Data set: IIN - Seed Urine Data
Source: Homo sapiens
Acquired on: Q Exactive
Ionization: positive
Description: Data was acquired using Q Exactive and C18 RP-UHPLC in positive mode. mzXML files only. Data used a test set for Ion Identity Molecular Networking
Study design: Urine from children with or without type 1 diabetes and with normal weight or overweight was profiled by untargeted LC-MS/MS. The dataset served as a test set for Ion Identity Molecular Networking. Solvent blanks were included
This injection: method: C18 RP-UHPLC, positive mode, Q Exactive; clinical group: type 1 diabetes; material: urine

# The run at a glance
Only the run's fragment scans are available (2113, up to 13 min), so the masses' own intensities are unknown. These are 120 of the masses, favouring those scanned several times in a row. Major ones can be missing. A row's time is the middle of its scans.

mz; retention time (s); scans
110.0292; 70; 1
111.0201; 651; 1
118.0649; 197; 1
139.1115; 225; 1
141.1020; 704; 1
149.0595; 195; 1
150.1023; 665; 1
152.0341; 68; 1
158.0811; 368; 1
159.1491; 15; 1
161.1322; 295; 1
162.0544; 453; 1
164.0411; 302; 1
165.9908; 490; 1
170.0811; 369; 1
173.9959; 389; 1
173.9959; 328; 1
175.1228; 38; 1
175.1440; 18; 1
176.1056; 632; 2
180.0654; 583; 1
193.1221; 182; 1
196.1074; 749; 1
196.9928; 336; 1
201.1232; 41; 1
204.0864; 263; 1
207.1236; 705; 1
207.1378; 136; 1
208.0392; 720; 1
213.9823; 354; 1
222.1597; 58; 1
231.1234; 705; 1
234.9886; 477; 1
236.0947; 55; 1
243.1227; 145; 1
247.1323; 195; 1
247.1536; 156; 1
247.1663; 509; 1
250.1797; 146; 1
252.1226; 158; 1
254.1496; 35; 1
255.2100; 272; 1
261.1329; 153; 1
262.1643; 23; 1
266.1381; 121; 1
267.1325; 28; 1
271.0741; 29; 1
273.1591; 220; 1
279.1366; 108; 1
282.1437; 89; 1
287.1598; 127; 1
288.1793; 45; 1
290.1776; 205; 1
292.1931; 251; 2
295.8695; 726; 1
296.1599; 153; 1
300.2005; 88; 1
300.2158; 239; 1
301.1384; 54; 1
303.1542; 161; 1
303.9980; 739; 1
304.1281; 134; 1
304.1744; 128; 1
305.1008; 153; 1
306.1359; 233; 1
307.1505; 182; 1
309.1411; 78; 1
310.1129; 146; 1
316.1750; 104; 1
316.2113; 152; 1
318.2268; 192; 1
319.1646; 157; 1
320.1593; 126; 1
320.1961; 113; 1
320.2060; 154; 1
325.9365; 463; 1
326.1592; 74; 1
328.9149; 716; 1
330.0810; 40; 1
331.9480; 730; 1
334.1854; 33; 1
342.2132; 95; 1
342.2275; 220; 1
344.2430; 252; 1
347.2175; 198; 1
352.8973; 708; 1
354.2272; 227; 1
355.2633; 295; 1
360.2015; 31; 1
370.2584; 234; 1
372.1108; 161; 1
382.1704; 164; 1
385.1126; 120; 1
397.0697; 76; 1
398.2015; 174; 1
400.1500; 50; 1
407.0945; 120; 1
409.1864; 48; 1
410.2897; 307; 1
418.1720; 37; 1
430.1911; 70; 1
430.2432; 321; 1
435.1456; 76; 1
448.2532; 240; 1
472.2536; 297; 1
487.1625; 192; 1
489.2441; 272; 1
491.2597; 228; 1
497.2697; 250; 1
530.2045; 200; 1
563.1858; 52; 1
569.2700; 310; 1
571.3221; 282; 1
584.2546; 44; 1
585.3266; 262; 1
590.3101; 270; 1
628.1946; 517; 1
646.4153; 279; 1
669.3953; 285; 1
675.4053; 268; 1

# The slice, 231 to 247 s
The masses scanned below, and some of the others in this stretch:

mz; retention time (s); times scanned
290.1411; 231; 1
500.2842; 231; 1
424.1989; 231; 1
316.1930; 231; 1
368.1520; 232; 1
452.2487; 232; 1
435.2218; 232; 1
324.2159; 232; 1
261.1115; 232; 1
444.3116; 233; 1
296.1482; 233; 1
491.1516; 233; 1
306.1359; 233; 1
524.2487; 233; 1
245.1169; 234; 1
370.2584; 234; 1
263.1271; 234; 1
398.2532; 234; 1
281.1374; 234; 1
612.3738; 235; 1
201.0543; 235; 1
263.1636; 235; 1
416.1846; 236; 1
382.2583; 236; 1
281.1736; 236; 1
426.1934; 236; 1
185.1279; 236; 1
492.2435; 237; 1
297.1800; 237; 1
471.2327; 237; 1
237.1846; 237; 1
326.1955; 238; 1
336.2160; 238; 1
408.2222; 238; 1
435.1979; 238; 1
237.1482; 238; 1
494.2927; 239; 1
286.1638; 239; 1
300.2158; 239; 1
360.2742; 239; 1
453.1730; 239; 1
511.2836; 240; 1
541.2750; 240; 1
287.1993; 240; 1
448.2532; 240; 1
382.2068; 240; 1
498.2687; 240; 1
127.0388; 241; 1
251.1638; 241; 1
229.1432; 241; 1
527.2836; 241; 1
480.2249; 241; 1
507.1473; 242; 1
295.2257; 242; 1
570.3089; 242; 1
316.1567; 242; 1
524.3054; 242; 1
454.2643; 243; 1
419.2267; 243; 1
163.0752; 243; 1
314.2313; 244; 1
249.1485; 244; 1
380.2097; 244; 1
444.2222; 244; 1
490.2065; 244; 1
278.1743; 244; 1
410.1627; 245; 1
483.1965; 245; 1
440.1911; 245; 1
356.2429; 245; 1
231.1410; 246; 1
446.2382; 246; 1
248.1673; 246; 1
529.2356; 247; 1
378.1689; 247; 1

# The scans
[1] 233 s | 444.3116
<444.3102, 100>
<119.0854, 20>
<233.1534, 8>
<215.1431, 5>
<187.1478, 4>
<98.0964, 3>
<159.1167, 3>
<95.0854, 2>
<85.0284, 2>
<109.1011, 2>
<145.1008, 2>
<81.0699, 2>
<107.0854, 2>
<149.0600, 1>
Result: Ranked ion formulas (unconfirmed): C27H42NO4+ 0.53. Under C27H42NO4+: fragments: 233.1534 C15H21O2+, 215.1431 C15H19O+, 187.1478 C14H19+, 159.1167 C12H15+, 149.0600 C9H9O2+, 145.1008 C11H13+, 119.0854 C9H11+, 109.1011 C8H13+, 107.0854 C8H11+, 98.0964 C6H12N+, 95.0854 C7H11+, 85.0284 C4H5O2+, 81.0699 C6H9+. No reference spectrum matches.

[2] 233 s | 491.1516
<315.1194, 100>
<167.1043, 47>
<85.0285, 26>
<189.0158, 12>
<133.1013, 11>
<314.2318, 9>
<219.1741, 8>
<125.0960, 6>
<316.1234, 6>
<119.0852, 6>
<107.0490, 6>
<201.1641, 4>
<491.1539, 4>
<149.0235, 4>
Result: Ion formula probably C22H28NaO11+.
Assigned peaks: 491.1539: C22H28NaO11+ (precursor) | 315.1194: C16H20NaO5+ (loss of C6H8O6) | 219.1741: C15H23O+ | 201.1641: C15H21+ | 189.0158: C8H6NaO4+ | 167.1043: C8H16NaO2+ | 149.0235: C8H5O3+ | 133.1013: C10H13+ | 125.0960: C8H13O+ | 119.0852: C9H11+ | 107.0490: C7H7O+ | 85.0285: C4H5O2+

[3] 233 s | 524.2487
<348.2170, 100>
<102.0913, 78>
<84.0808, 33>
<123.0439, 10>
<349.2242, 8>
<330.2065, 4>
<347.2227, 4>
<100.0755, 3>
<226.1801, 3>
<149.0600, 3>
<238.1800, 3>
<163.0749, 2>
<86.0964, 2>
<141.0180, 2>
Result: Ion C26H38NO10+, likely [M+H]+ of C26H37NO10; structure open.
Assigned peaks: 348.2170: C20H30NO4+ (loss of C6H8O6) | 123.0439: C7H7O2+ | 102.0913: C5H12NO+ | 84.0808: C5H10N+

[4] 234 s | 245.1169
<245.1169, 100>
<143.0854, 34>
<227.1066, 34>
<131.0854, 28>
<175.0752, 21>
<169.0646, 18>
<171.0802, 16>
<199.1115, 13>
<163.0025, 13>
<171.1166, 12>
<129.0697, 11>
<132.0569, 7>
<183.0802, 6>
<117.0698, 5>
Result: Ion formula C15H17O3+; adduct and structure open.
Assigned peaks: 245.1169: C15H17O3+ (precursor) | 227.1066: C15H15O2+ (loss of H2O) | 199.1115: C14H15O+ (loss of CH2O2) | 183.0802: C13H11O+ (loss of C2H6O2) | 175.0752: C11H11O2+ (loss of C4H6O) | 171.1166: C13H15+ (loss of C2H2O3) | 171.0802: C12H11O+ (loss of C3H6O2) | 169.0646: C12H9O+ (loss of C3H8O2) | 143.0854: C11H11+ (loss of C4H6O3) | 132.0569: C9H8O+• | 131.0854: C10H11+ (loss of C5H6O3) | 129.0697: C10H9+ (loss of C5H8O3) | 117.0698: C9H9+ (loss of C6H8O3)

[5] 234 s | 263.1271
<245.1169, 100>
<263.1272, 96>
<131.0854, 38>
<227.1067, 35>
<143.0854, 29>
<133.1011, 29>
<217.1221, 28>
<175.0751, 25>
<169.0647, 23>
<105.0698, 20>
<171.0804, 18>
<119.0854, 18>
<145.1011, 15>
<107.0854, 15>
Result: Level 3: related to the [M+H]+ ion of parthenolide, C=C1C(=O)OC2C1CCC(C)=CCCC1(C)OC21, with +O -H2 (+13.9793 Da). That gives C15H18O4 ([M+H]+). The link is tentative.
Assigned peaks: 263.1272: C15H19O4+ (precursor) | 245.1169: C15H17O3+ (loss of H2O) | 227.1067: C15H15O2+ (loss of 2 H2O) | 217.1221: C14H17O2+ (loss of CH2O2) | 175.0751: C11H11O2+ (loss of C4H8O2) | 171.0804: C12H11O+ (loss of C3H8O3) | 145.1011: C11H13+ (loss of C4H6O4) | 143.0854: C11H11+ (loss of C4H8O4) | 133.1011: C10H13+ (loss of C5H6O4) | 131.0854: C10H11+ (loss of C5H8O4) | 119.0854: C9H11+ (loss of C6H8O4) | 107.0854: C8H11+ (loss of C7H8O4) | 105.0698: C8H9+ (loss of C7H10O4)

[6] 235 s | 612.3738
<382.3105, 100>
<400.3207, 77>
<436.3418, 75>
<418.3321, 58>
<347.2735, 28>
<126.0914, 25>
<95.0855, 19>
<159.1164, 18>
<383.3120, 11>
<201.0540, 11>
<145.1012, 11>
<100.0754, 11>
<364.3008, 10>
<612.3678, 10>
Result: Ion C32H54NO10+, likely [M+H]+ of C32H53NO10; structure open. Likely class: Steroids and steroid derivatives.
Assigned peaks: 612.3678: C32H54NO10+ (precursor) | 436.3418: C26H46NO4+ (loss of C6H8O6) | 418.3321: C26H44NO3+ (loss of C6H10O7) | 400.3207: C26H42NO2+ | 382.3105: C26H40NO+ | 201.0540: C12H9O3+ | 159.1164: C12H15+ | 145.1012: C11H13+ | 126.0914: C7H12NO+ | 100.0754: C5H10NO+ | 95.0855: C7H11+

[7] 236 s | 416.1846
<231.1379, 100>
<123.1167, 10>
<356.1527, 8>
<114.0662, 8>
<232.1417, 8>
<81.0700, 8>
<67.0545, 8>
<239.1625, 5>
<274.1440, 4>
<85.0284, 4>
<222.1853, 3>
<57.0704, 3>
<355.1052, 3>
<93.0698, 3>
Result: Low-mass fragments fit 123.1167 C9H15+, 114.0662 C4H8N3O+, 81.0700 C6H9+, 67.0545 C5H7+. Ranked ion formulas (unconfirmed): C18H30N3O6S+ 0.38. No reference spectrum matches.

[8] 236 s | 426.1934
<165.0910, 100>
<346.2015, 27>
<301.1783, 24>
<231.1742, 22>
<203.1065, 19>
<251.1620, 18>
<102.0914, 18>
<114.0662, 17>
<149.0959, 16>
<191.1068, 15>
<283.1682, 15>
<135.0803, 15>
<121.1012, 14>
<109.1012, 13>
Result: Low-mass fragments fit 149.0959 C10H13O+, 135.0803 C9H11O+, 121.1012 C9H13+, 114.0662 C4H8N3O+, 109.1012 C8H13+, 102.0914 C5H12NO+. Ranked ion formulas (unconfirmed): C21H32NO6S+ 0.30. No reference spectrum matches.

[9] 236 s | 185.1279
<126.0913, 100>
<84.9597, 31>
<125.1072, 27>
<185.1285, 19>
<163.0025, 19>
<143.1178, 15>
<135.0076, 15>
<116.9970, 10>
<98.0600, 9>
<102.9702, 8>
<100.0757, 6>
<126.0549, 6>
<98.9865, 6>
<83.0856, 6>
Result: Ion C9H17N2O2+, likely [M+H]+ of C9H16N2O2; structure open.
Ranked candidates for C9H16N2O2 [M+H]+: N-[3-(2-oxopyrrolidin-1-yl)propyl]acetamide, CC(=O)NCCCN1CCCC1=O: 0.46 | something else: 0.54
Assigned peaks: 185.1285: C9H17N2O2+ (precursor) | 143.1178: C7H15N2O+ (loss of C2H2O) | 126.0913: C7H12NO+ (loss of C2H5NO) | 126.0549: C6H8NO2+ (loss of C3H9N) | 125.1072: C7H13N2+ (loss of C2H4O2) | 100.0757: C5H10NO+ (loss of C4H7NO) | 98.0600: C5H8NO+ (loss of C4H9NO) | 83.0856: C6H11+ (loss of C3H6N2O2)

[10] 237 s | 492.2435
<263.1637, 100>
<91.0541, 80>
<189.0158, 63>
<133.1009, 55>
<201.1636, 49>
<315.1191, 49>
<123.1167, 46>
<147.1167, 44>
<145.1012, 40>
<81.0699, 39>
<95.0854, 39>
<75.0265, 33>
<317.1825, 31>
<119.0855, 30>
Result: Ion formula probably C22H38NO11+. Another ion of the same compound would help confirm this.
Assigned peaks: 263.1637: C16H23O3+ | 201.1636: C15H21+ | 147.1167: C11H15+ | 145.1012: C11H13+ | 133.1009: C10H13+ | 123.1167: C9H15+ | 119.0855: C9H11+ | 95.0854: C7H11+ | 91.0541: C7H7+ | 81.0699: C6H9+

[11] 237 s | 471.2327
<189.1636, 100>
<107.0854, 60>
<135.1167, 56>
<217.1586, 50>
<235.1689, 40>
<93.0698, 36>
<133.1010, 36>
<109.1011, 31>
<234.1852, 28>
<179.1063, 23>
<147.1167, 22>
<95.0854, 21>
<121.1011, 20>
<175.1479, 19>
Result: Ranked ion formulas (unconfirmed): C22H35N2O9+ 0.63. Under C22H35N2O9+: assigned product ions: 235.1689 C15H23O2+, 234.1852 C15H24NO+, 217.1586 C15H21O+, 189.1636 C14H21+, 179.1063 C11H15O2+, 175.1479 C13H19+, 147.1167 C11H15+, 135.1167 C10H15+, 133.1010 C10H13+, 121.1011 C9H13+, 109.1011 C8H13+, 107.0854 C8H11+, 95.0854 C7H11+, 93.0698 C7H9+. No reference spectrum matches.

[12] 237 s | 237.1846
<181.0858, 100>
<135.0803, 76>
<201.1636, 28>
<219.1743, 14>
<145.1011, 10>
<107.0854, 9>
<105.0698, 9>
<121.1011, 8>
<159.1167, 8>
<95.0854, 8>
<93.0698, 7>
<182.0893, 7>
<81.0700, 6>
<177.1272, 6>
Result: Ion C15H25O2+, likely [M+H]+ of C15H24O2; structure open.
Assigned peaks: 219.1743: C15H23O+ (loss of H2O) | 201.1636: C15H21+ (loss of 2 H2O) | 177.1272: C12H17O+ (loss of C3H8O) | 159.1167: C12H15+ | 135.0803: C9H11O+ (loss of C6H14O) | 121.1011: C9H13+ (loss of C6H12O2) | 107.0854: C8H11+ (loss of C7H14O2) | 105.0698: C8H9+ (loss of C7H16O2) | 95.0854: C7H11+ (loss of C8H14O2) | 93.0698: C7H9+ (loss of C8H16O2) | 81.0700: C6H9+ (loss of C9H16O2)

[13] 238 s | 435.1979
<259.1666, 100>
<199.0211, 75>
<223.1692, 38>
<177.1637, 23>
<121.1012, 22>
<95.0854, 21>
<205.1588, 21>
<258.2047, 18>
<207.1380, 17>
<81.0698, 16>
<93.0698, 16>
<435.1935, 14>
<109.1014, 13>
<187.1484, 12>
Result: Ion C21H32NaO8+, likely [M+Na]+ of C21H32O8; structure open.
Assigned peaks: 435.1935: C21H32NaO8+ (precursor) | 259.1666: C15H24NaO2+ (loss of C6H8O6) | 223.1692: C14H23O2+ | 207.1380: C13H19O2+ | 205.1588: C14H21O+ | 199.0211: C6H8NaO6+ | 187.1484: C14H19+ | 177.1637: C13H21+ | 121.1012: C9H13+ | 109.1014: C8H13+ | 95.0854: C7H11+ | 93.0698: C7H9+ | 81.0698: C6H9+

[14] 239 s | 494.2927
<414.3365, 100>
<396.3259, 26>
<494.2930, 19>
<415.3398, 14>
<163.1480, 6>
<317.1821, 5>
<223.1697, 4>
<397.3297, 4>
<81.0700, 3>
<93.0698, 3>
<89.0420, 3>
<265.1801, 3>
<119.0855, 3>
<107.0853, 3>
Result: Ion formula probably C27H44NO5S+.
Assigned peaks: 494.2930: C27H44NO5S+ (precursor) | 414.3365: C27H44NO2+ (loss of SO3) | 396.3259: C27H42NO+ (loss of H2O4S) | 163.1480: C12H19+

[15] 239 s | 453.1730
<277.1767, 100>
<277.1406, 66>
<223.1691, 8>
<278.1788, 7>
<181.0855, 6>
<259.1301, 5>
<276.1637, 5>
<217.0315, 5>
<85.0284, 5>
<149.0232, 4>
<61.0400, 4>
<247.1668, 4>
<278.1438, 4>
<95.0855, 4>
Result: Ion formula probably C22H29O10+. A better scan would help confirm this. Some main peaks are unassigned, so the spectrum may be mixed.

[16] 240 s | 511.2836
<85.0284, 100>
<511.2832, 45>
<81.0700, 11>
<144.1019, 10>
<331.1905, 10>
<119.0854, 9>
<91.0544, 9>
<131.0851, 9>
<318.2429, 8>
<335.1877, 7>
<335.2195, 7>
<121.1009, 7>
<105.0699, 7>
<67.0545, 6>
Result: Low-mass fragments fit 144.1019 C7H14NO2+, 131.0851 C10H11+, 121.1009 C9H13+, 119.0854 C9H11+, 105.0699 C8H9+, 91.0544 C7H7+, 85.0284 C4H5O2+, 81.0700 C6H9+, 67.0545 C5H7+. No formula scored well. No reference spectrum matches.

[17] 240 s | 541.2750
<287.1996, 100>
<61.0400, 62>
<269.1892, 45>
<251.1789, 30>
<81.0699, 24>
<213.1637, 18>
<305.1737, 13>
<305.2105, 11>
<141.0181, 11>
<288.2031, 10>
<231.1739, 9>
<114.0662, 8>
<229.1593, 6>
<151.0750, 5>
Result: Low-mass fragments fit 114.0662 C4H8N3O+, 81.0699 C6H9+. Ranked ion formulas (unconfirmed): C26H41N2O10+ 0.41. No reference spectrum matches.

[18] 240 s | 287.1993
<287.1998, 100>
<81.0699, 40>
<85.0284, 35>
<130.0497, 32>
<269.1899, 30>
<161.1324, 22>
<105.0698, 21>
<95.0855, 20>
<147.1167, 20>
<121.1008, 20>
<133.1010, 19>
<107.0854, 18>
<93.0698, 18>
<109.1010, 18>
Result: Precursor loses H2O to 269.1899. Low-mass fragments fit 161.1324 C12H17+, 147.1167 C11H15+, 133.1010 C10H13+, 121.1008 C9H13+, 109.1010 C8H13+, 107.0854 C8H11+, 105.0698 C8H9+, 95.0855 C7H11+, 93.0698 C7H9+, 85.0284 C4H5O2+, 81.0699 C6H9+. No formula scored well. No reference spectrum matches.

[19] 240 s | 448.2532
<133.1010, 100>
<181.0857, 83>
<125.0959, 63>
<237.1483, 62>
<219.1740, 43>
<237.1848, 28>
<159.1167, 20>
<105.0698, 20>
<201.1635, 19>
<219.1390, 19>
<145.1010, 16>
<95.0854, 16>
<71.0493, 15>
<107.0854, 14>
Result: Ion C21H38NO9+, likely [M+NH4]+ of C21H34O9; structure open.
Assigned peaks: 237.1848: C15H25O2+ | 237.1483: C14H21O3+ | 219.1740: C15H23O+ | 201.1635: C15H21+ | 181.0857: C10H13O3+ | 159.1167: C12H15+ | 145.1010: C11H13+ | 133.1010: C10H13+ | 125.0959: C8H13O+ | 107.0854: C8H11+ | 105.0698: C8H9+ | 95.0854: C7H11+ | 71.0493: C4H7O+

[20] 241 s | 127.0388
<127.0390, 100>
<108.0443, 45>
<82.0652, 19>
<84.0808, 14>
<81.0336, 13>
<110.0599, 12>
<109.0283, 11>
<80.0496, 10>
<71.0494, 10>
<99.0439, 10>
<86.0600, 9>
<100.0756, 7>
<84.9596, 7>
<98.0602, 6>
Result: Precursor loses H2O to 109.0283, CO to 99.0439, CH2O2 to 81.0336. Low-mass fragments fit 109.0283 C6H5O2+, 99.0439 C5H7O2+, 81.0336 C5H5O+, 71.0494 C4H7O+. No formula scored well. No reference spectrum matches.

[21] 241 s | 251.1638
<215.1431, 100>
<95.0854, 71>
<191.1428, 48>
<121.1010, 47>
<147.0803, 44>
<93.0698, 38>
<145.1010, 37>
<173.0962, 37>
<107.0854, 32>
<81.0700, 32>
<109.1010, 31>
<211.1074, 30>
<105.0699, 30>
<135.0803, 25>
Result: Ion C15H23O3+, likely [M+H]+ of C15H22O3; structure open.
Assigned peaks: 215.1431: C15H19O+ (loss of 2 H2O) | 191.1428: C13H19O+ (loss of C2H4O2) | 173.0962: C12H13O+ | 147.0803: C10H11O+ (loss of C5H12O2) | 145.1010: C11H13+ (loss of C4H10O3) | 135.0803: C9H11O+ (loss of C6H12O2) | 121.1010: C9H13+ (loss of C6H10O3) | 109.1010: C8H13+ (loss of C7H10O3) | 107.0854: C8H11+ (loss of C7H12O3) | 105.0699: C8H9+ (loss of C7H14O3) | 95.0854: C7H11+ (loss of C8H12O3) | 93.0698: C7H9+ (loss of C8H14O3) | 81.0700: C6H9+ (loss of C9H14O3)

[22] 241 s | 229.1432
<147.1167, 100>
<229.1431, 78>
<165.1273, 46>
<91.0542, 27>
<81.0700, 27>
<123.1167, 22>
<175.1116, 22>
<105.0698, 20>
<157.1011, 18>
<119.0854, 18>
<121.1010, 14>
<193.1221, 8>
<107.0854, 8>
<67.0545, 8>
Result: C12H20O4, seen as [M+H]+: FA 12:2;O2. Only the carbons, unsaturation and extra oxygens of the chain are known.
Assigned peaks: 229.1431: C12H21O4+ (precursor) | 193.1221: C12H17O2+ (loss of 2 H2O) | 175.1116: C12H15O+ (loss of 3 H2O) | 165.1273: C11H17O+ (loss of CH2O2 + H2O) | 157.1011: C12H13+ | 147.1167: C11H15+ | 123.1167: C9H15+ (loss of C3H6O4) | 121.1010: C9H13+ (loss of C3H8O4) | 119.0854: C9H11+ | 107.0854: C8H11+ (loss of C4H10O4) | 105.0698: C8H9+ | 91.0542: C7H7+ | 81.0700: C6H9+ (loss of C6H12O4) | 67.0545: C5H7+ (loss of C7H14O4)

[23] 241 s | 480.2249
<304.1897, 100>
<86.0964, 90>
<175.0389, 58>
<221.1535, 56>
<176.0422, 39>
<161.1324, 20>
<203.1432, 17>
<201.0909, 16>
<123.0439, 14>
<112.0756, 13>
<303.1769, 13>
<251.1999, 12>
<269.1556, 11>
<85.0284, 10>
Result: Low-mass fragments fit 161.1324 C12H17+, 123.0439 C7H7O2+, 112.0756 C6H10NO+, 86.0964 C5H12N+, 85.0284 C4H5O2+. Often a marker: 86.0964 (leucine or isoleucine immonium); isomers are possible. No formula scored well. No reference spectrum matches.

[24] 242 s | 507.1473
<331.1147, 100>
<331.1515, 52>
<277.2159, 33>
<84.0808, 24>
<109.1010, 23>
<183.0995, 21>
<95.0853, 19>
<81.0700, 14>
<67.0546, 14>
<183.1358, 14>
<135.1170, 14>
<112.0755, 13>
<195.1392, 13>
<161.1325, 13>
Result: Precursor loses C6H8O6 to 331.1147. Low-mass fragments fit 161.1325 C12H17+, 135.1170 C10H15+, 112.0755 C6H10NO+, 109.1010 C8H13+, 95.0853 C7H11+, 84.0808 C5H10N+, 81.0700 C6H9+, 67.0546 C5H7+. Often a marker: 84.0808 (lysine or pipecolate immonium); isomers are possible. No formula scored well. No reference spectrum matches.

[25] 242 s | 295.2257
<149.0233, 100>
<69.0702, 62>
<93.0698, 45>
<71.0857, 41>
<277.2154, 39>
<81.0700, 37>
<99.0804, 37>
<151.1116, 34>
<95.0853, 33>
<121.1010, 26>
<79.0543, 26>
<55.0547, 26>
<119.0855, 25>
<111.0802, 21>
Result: Ion formula C18H31O3+; adduct and structure open.
Assigned peaks: 277.2154: C18H29O2+ (loss of H2O) | 151.1116: C10H15O+ (loss of C8H16O2) | 121.1010: C9H13+ (loss of C9H18O3) | 119.0855: C9H11+ (loss of C9H20O3) | 111.0802: C7H11O+ (loss of C11H20O2) | 99.0804: C6H11O+ (loss of C12H20O2) | 95.0853: C7H11+ | 93.0698: C7H9+ | 81.0700: C6H9+ | 79.0543: C6H7+ | 71.0857: C5H11+ | 69.0702: C5H9+ | 55.0547: C4H7+

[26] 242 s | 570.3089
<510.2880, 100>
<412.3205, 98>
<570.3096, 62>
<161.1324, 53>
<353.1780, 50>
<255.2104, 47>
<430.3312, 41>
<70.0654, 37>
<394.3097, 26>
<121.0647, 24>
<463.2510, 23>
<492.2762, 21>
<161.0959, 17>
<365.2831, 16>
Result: Ion C29H48NO8S+, likely [M+H]+ of C29H47NO8S; structure open.
Assigned peaks: 570.3096: C29H48NO8S+ (precursor) | 510.2880: C27H44NO6S+ (loss of C2H4O2) | 492.2762: C27H42NO5S+ (loss of C2H6O3) | 463.2510: C26H39O5S+ (loss of C3H9NO3) | 430.3312: C27H44NO3+ (loss of C2H4O5S) | 412.3205: C27H42NO2+ (loss of C2H6O6S) | 394.3097: C27H40NO+ | 365.2831: C26H37O+ | 353.1780: C19H29O4S+ | 255.2104: C19H27+ | 161.1324: C12H17+ | 161.0959: C11H13O+ | 121.0647: C8H9O+ | 70.0654: C4H8N+

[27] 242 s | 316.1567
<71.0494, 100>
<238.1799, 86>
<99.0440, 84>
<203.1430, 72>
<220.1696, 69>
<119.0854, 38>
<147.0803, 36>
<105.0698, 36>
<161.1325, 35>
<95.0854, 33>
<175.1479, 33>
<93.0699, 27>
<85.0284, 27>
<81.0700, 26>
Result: Ion formula probably C15H26NO4S+. This spectrum alone may not be enough to confirm it.
Assigned peaks: 238.1799: C14H24NO2+ (loss of CH2O2S) | 220.1696: C14H22NO+ (loss of CH4O3S) | 203.1430: C14H19O+ | 175.1479: C13H19+ (loss of C2H7NO4S) | 161.1325: C12H17+ (loss of C3H9NO4S) | 147.0803: C10H11O+ | 119.0854: C9H11+ (loss of C6H15NO4S) | 105.0698: C8H9+ | 99.0440: C5H7O2+ | 95.0854: C7H11+ | 93.0699: C7H9+ | 85.0284: C4H5O2+ | 81.0700: C6H9+ | 71.0494: C4H7O+

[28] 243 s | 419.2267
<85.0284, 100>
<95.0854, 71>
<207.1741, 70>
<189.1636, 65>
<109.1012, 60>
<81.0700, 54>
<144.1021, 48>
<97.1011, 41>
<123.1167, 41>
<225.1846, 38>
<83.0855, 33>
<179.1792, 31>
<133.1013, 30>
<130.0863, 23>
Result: Ion C20H35O9+, likely [M+H]+ of C20H34O9; structure open.
Assigned peaks: 225.1846: C14H25O2+ (loss of C6H10O7) | 207.1741: C14H23O+ | 189.1636: C14H21+ | 179.1792: C13H23+ | 133.1013: C10H13+ | 123.1167: C9H15+ | 109.1012: C8H13+ | 97.1011: C7H13+ | 95.0854: C7H11+ | 85.0284: C4H5O2+ | 83.0855: C6H11+ | 81.0700: C6H9+

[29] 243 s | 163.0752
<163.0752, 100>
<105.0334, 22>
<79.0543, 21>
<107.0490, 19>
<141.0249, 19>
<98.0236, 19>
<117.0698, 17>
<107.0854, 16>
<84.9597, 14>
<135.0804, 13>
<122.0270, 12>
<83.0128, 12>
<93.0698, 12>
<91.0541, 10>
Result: Precursor loses CO to 135.0804, CH2O2 to 117.0698. Low-mass fragments fit 135.0804 C9H11O+, 117.0698 C9H9+, 107.0854 C8H11+, 107.0490 C7H7O+, 93.0698 C7H9+, 91.0541 C7H7+, 83.0128 C4H3O2+, 79.0543 C6H7+. Often a marker: 91.0541 (benzyl or tropylium); isomers are possible. No formula scored well. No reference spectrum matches.

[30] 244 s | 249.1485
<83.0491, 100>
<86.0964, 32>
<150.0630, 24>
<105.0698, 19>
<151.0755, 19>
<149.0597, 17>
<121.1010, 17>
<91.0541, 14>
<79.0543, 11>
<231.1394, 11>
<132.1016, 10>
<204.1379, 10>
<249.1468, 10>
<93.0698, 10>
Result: Low-mass fragments fit 151.0755 C9H11O2+, 121.1010 C9H13+, 105.0698 C8H9+, 93.0698 C7H9+, 91.0541 C7H7+, 86.0964 C5H12N+, 83.0491 C5H7O+, 79.0543 C6H7+. Often a marker: 86.0964 (leucine or isoleucine immonium); isomers are possible. No formula scored well. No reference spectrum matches.

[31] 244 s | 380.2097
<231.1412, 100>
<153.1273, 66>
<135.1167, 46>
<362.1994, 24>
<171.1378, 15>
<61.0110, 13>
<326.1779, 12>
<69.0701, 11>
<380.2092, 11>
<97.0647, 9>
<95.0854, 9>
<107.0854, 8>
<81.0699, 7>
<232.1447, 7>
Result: Ion formula probably C17H34NO6S+.
Assigned peaks: 380.2092: C17H34NO6S+ (precursor) | 362.1994: C17H32NO5S+ (loss of H2O) | 326.1779: C17H28NO3S+ (loss of 3 H2O) | 231.1412: C12H23O2S+ (loss of C5H11NO4) | 171.1378: C10H19O2+ | 153.1273: C10H17O+ | 135.1167: C10H15+ | 107.0854: C8H11+ | 97.0647: C6H9O+ | 95.0854: C7H11+ | 81.0699: C6H9+ | 69.0701: C5H9+ | 61.0110: C2H5S+

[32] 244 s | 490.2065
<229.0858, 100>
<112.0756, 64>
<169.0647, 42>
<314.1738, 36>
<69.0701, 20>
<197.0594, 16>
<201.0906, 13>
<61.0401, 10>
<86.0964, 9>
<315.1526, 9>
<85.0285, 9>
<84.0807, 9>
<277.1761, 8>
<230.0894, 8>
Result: Ion C25H32NO9+, likely [M+H]+ of C25H31NO9; structure open.
Ranked candidates for C25H31NO9 [M+H]+: COc1cc(C=CC=CC=CC(=O)N2CCCCC2)ccc1OC1OC(C(=O)O)C(O)C(O)C1O (in silico): 0.15 | something else: 0.85
Assigned peaks: 314.1738: C19H24NO3+ (loss of C6H8O6) | 229.0858: C14H13O3+ | 201.0906: C13H13O2+ | 197.0594: C13H9O2+ | 169.0647: C12H9O+ | 112.0756: C6H10NO+ | 86.0964: C5H12N+ | 85.0285: C4H5O2+ | 84.0807: C5H10N+ | 69.0701: C5H9+

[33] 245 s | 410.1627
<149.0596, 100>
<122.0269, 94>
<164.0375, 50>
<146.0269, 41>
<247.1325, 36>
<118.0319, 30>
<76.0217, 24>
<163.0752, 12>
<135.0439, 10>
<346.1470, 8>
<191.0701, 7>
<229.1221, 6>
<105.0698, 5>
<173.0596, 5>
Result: Ion C20H28NO6S+, likely [M+H]+ of C20H27NO6S; structure open.
Assigned peaks: 346.1470: C19H24NO3S+ (loss of CH2O2 + H2O) | 247.1325: C15H19O3+ (loss of C5H9NO3S) | 229.1221: C15H17O2+ (loss of C5H11NO4S) | 191.0701: C11H11O3+ | 173.0596: C11H9O2+ | 164.0375: C5H10NO3S+ | 163.0752: C10H11O2+ | 149.0596: C9H9O2+ | 146.0269: C5H8NO2S+ | 135.0439: C8H7O2+ | 122.0269: C3H8NO2S+ | 118.0319: C4H8NOS+ | 105.0698: C8H9+ | 76.0217: C2H6NS+

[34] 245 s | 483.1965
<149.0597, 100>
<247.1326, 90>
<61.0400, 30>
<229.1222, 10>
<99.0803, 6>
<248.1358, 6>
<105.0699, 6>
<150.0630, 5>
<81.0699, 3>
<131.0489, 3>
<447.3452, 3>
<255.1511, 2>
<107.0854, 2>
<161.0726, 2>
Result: Ranked ion formulas (unconfirmed): C22H31N2O10+ 0.53. If right, neutral C22H30N2O10, [M+H]+. Under C22H31N2O10+: assigned ions: 247.1326 C15H19O3+, 229.1222 C15H17O2+, 149.0597 C9H9O2+, 105.0699 C8H9+, 99.0803 C6H11O+. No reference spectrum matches.

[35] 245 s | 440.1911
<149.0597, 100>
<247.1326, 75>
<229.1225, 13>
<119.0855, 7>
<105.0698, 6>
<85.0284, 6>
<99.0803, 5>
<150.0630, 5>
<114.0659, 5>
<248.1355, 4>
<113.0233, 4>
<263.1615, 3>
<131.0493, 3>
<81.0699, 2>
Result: Ion C21H30NO9+, likely [M+NH4]+ of C21H26O9; structure open.
Assigned peaks: 247.1326: C15H19O3+ (loss of C6H11NO6) | 229.1225: C15H17O2+ | 149.0597: C9H9O2+ | 119.0855: C9H11+ | 105.0698: C8H9+ | 99.0803: C6H11O+ | 85.0284: C4H5O2+

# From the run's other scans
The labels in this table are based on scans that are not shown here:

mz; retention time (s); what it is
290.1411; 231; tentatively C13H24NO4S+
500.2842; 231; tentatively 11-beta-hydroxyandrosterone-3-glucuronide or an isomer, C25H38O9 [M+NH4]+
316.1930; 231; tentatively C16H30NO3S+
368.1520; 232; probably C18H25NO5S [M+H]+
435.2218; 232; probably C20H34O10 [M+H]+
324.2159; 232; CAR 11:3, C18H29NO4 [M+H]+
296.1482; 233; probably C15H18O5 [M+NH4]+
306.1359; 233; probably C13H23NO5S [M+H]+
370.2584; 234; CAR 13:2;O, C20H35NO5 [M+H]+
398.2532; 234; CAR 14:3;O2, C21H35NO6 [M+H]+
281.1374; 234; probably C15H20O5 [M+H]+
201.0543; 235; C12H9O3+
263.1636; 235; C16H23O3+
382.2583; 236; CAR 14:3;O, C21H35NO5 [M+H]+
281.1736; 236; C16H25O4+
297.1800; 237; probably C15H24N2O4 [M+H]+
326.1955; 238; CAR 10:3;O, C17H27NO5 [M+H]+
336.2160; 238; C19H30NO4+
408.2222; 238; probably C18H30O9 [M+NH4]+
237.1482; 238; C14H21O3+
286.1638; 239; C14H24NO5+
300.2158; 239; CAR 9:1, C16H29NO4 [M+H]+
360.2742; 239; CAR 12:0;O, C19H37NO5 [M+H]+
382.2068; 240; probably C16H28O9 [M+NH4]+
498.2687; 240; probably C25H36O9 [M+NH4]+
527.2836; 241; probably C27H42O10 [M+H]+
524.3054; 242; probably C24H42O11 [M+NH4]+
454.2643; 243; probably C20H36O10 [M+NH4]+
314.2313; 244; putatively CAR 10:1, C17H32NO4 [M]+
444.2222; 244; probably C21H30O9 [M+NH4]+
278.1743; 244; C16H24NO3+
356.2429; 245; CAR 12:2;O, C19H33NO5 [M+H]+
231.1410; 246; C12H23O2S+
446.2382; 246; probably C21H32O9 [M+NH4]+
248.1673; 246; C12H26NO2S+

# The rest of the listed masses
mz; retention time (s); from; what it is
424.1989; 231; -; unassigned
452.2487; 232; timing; probably [M+NH4]+ of the molecule that gives 435.2218 (C20H34O10)
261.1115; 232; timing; probably [M+H-H2O]+ of the molecule that gives 296.1482 (C15H18O5)
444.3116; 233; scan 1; unassigned
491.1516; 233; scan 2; tentatively C22H28NaO11+
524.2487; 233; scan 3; probably C26H37NO10 [M+H]+
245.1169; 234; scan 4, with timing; probably [M+H-2H2O]+ of the molecule that gives 281.1374 (C15H20O5)
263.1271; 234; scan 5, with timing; probably [M+H-H2O]+ of the molecule that gives 281.1374 (C15H20O5)
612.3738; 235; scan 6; probably C32H53NO10 [M+H]+
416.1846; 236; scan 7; unassigned
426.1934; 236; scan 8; unassigned
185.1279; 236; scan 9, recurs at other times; probably C9H16N2O2 [M+H]+ (perhaps background, or a peak's tail)
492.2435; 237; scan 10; tentatively C22H38NO11+
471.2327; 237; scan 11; unassigned
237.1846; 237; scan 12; probably C15H24O2 [M+H]+
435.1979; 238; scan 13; probably C21H32O8 [M+Na]+
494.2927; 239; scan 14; tentatively C27H44NO5S+
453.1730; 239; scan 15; tentatively C22H29O10+ (the spectrum may be mixed)
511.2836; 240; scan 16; unassigned
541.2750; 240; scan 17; unassigned
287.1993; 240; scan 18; unassigned
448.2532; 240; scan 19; probably C21H34O9 [M+NH4]+
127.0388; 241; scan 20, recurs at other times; unassigned (perhaps background, or a peak's tail)
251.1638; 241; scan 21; probably C15H22O3 [M+H]+
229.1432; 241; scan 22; putatively FA 12:2;O2, C12H20O4 [M+H]+
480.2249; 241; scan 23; unassigned
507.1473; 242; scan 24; unassigned
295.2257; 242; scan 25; C18H31O3+
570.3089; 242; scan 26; probably C29H47NO8S [M+H]+
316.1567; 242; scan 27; tentatively C15H26NO4S+
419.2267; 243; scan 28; probably C20H34O9 [M+H]+
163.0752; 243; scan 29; unassigned
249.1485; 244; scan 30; unassigned
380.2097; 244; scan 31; tentatively C17H34NO6S+
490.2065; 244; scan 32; probably C25H31NO9 [M+H]+
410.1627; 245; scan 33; probably C20H27NO6S [M+H]+
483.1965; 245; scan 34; unassigned
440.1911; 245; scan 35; probably C21H26O9 [M+NH4]+
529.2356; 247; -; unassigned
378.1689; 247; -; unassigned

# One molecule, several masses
- At 232 s, 2 masses probably come from one molecule, C20H34O10: 435.2218 [M+H]+ and 452.2487 [M+NH4]+.
- At 233 s, 2 masses probably come from one molecule, C15H18O5: 296.1482 [M+NH4]+ and 261.1115 [M+H-H2O]+.
- At 234 s, 3 masses probably come from one molecule, C15H20O5: 281.1374 [M+H]+, 263.1271 [M+H-H2O]+ and 245.1169 [M+H-2H2O]+.